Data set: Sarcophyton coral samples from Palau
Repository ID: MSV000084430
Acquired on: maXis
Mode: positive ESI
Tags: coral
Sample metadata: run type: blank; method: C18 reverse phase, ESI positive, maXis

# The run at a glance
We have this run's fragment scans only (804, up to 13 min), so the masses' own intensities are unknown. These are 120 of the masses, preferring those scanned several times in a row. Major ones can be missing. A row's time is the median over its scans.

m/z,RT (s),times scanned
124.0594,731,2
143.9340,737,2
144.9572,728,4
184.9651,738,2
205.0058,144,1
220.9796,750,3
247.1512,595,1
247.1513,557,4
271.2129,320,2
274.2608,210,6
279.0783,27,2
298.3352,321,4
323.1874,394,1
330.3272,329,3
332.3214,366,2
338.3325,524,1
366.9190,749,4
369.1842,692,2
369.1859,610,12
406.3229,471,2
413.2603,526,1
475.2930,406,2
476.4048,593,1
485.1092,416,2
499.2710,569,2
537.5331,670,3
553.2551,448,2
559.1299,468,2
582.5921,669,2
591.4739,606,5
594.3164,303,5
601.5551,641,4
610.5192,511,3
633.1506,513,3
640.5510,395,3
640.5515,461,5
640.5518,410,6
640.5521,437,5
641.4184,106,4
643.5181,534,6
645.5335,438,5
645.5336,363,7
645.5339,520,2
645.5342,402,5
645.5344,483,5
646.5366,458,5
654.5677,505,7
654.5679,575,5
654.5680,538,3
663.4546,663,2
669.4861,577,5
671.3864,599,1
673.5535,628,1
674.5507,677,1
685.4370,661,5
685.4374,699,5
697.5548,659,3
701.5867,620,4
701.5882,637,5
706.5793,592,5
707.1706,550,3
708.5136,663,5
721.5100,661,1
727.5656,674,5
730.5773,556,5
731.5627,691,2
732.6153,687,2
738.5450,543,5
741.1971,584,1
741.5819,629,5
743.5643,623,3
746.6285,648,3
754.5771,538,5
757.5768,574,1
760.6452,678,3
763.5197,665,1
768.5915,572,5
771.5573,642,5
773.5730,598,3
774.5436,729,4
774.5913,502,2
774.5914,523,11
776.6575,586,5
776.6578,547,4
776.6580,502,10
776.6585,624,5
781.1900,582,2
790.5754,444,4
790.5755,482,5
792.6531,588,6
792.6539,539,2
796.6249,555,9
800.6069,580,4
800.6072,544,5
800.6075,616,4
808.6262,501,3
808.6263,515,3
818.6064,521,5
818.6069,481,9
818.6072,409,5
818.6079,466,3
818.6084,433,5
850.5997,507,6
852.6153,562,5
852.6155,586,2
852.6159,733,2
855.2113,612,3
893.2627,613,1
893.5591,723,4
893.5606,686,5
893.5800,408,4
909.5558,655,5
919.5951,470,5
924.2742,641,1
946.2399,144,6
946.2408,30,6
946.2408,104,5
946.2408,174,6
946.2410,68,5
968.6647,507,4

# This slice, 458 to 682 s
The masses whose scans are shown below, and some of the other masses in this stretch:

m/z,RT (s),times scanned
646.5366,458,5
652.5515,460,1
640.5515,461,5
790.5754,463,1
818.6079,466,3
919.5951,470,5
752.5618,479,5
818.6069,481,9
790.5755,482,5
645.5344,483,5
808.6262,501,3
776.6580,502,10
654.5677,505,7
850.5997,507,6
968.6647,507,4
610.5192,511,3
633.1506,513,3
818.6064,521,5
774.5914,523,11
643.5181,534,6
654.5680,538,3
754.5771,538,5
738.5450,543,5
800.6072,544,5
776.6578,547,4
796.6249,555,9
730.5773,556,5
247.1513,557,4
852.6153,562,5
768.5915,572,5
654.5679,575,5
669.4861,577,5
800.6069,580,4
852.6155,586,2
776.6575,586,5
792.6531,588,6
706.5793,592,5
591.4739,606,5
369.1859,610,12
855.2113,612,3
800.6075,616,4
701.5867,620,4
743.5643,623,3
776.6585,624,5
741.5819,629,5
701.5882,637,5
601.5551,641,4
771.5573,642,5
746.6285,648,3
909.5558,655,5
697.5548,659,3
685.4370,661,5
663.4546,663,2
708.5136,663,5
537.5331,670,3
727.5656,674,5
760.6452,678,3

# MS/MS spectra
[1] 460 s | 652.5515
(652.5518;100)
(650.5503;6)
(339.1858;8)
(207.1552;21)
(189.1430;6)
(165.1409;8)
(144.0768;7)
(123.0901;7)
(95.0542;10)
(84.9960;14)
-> Fragments with one fitting formula: 144.0768 C5H10N3O2+.

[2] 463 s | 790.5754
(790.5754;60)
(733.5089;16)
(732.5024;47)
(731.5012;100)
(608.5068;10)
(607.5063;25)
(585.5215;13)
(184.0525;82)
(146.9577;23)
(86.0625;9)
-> Losses from the precursor: C3H9N to 731.5012. Best ion formula, uncertain: C46H81NO7P+. This spectrum alone may not be enough to confirm it. Confidence 0.53.

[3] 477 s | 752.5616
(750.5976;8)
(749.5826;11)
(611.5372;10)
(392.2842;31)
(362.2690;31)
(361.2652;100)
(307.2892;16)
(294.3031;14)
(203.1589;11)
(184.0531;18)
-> Unassigned.

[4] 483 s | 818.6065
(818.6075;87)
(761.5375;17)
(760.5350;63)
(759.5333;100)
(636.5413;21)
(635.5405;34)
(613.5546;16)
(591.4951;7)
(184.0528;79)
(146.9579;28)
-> Losses from the precursor: C3H9N to 759.5333.

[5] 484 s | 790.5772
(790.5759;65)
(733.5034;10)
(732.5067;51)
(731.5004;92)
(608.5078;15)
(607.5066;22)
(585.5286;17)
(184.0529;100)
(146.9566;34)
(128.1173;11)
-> Losses from the precursor: C3H9N to 731.5004. Best ion formula, uncertain: C46H81NO7P+. This spectrum alone may not be enough to confirm it. Confidence 0.54.

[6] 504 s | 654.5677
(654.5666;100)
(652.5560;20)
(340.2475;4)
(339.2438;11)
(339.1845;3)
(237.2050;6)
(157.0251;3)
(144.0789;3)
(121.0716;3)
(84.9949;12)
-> Unassigned.

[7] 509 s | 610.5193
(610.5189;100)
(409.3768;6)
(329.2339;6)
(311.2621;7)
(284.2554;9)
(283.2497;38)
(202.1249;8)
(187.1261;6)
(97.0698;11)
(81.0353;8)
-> No annotation.

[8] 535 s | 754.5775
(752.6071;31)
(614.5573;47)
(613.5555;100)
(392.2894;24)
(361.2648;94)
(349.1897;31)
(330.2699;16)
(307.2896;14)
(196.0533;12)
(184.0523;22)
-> Losses from the precursor: C2H8NO4P to 613.5555. Best ion formula, uncertain: C43H81NO7P+. Confidence 0.52.

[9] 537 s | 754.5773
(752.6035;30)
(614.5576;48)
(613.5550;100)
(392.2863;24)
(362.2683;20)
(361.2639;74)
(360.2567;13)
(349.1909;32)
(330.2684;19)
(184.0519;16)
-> Losses from the precursor: C2H8NO4P to 613.5550. Best ion formula, uncertain: C43H81NO7P+.

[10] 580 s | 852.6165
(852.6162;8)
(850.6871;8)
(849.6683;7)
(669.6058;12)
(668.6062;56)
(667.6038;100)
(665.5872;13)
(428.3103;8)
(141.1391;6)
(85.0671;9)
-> Best ion formula, uncertain: C48H87NO9P+. Confidence 0.52.

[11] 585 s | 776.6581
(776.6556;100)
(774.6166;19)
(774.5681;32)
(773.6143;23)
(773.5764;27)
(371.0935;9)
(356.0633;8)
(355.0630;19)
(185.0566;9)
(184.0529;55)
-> No confident match or formula.

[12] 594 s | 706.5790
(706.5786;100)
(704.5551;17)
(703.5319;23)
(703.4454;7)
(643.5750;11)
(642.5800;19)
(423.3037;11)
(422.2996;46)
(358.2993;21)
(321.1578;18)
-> Unassigned.

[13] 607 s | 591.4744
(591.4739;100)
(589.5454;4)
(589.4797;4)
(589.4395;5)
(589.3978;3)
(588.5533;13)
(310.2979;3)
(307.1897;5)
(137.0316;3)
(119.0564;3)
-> Unassigned.

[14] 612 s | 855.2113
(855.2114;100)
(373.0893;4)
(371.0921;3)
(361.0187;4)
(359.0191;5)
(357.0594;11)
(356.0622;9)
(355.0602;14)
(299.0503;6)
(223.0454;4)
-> Best ion formula, uncertain: C42H40NaO18+. This scan alone may not settle the call. Confidence 0.83.

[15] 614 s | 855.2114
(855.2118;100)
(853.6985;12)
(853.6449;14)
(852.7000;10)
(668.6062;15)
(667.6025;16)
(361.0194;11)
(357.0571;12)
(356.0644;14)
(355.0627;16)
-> Best ion formula, uncertain: C42H40NaO18+.

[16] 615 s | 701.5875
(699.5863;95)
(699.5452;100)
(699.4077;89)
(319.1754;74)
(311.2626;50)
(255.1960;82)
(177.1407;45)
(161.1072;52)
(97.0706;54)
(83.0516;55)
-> Fragments with one fitting formula: 161.1072 C10H13N2+.

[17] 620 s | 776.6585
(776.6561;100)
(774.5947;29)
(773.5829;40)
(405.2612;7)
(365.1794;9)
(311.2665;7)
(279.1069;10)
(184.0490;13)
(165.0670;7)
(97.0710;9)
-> Unknown.

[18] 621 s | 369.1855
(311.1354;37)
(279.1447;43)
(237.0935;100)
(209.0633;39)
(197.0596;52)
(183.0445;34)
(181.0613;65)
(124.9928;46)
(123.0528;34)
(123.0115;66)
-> Candidate ion formulas, none certain: C18H29N2O4S+ 0.12.

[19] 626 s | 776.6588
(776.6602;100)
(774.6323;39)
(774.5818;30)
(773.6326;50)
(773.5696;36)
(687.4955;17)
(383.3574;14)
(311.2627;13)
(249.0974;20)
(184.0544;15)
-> Unknown.

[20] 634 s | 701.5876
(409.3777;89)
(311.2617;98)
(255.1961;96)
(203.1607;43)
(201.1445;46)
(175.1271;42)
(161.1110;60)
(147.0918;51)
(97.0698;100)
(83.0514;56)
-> Fragments with one fitting formula: 147.0918 C9H11N2+.

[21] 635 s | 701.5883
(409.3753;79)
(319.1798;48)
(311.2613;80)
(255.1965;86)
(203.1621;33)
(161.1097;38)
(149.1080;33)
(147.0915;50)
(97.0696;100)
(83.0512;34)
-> Fragments with one fitting formula: 147.0915 C9H11N2+.

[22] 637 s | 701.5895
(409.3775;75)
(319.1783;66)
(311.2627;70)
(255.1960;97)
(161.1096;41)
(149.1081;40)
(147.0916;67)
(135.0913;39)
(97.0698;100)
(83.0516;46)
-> Fragments with one fitting formula: 147.0916 C9H11N2+, 135.0913 C8H11N2+.

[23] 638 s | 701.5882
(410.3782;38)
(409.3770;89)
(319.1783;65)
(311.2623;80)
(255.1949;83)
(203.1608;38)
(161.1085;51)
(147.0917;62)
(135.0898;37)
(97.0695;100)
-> Fragments with one fitting formula: 147.0917 C9H11N2+.

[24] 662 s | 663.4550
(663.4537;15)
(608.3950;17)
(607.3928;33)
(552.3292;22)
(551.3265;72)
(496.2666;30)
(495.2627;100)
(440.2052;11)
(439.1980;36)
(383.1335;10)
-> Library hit: Tris(2,4-di-tert-butylphenyl)phosphate; C42H63O4P; [M+H]+; CC(C)(C)c1ccc(OP(=O)(Oc2ccc(C(C)(C)C)cc2C(C)(C)C)Oc2ccc(C(C)(C)C)cc2C(C)(C)C)c(C(C)(C)C)c1.

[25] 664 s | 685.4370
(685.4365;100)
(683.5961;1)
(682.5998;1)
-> Appears at about the same time as scan 24, and together they fit one molecule, C42H63O4P, as [M+H]+ there and [M+Na]+ here. So this ion is probably C42H63NaO4P+.

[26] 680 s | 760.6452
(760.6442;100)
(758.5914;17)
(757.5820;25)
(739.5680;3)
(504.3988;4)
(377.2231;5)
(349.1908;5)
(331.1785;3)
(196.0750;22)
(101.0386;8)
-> Fragments with one fitting formula: 101.0386 C8H5+.

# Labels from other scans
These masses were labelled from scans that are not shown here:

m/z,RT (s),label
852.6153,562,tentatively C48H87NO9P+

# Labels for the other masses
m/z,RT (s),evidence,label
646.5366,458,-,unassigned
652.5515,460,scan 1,unassigned
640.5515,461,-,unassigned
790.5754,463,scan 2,tentatively C46H81NO7P+
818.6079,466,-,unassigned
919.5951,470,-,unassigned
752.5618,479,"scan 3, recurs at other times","unassigned (perhaps background, or a peak's tail)"
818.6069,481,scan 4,unassigned
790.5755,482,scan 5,tentatively C46H81NO7P+
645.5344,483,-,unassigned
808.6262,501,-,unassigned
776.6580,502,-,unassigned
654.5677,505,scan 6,unassigned
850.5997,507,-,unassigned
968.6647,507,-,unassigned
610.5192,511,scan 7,unassigned
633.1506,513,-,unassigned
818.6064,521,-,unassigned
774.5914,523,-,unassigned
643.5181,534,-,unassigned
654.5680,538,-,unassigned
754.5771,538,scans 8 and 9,tentatively C43H81NO7P+
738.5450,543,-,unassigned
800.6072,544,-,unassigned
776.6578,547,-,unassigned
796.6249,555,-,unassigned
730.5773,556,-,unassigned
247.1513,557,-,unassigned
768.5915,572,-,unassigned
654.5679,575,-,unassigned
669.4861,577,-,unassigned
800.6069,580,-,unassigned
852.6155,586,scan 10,tentatively C48H87NO9P+
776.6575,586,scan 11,unassigned
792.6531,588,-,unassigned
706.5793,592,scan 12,unassigned
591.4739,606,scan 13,unassigned
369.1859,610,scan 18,unassigned
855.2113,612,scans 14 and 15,tentatively C42H40NaO18+
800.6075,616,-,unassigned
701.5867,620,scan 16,unassigned
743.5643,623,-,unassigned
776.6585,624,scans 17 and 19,unassigned
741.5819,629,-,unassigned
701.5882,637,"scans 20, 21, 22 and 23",unassigned
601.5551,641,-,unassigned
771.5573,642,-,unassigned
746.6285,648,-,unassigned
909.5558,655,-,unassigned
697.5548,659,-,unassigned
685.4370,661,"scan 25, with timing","probably [M+Na]+ of the molecule that gives 663.4546 (putatively Tris(2,4-di-tert-butylphenyl)phosphate), usually a lab contaminant"
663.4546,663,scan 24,"putatively Tris(2,4-di-tert-butylphenyl)phosphate, C42H63O4P [M+H]+, usually a lab contaminant"
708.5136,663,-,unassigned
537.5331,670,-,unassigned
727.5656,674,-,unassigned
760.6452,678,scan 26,unassigned

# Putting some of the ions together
- At 663 s, 2 masses probably come from one molecule, putatively Tris(2,4-di-tert-butylphenyl)phosphate (C42H63O4P), usually a lab contaminant: 663.4546 [M+H]+ and 685.4370 [M+Na]+.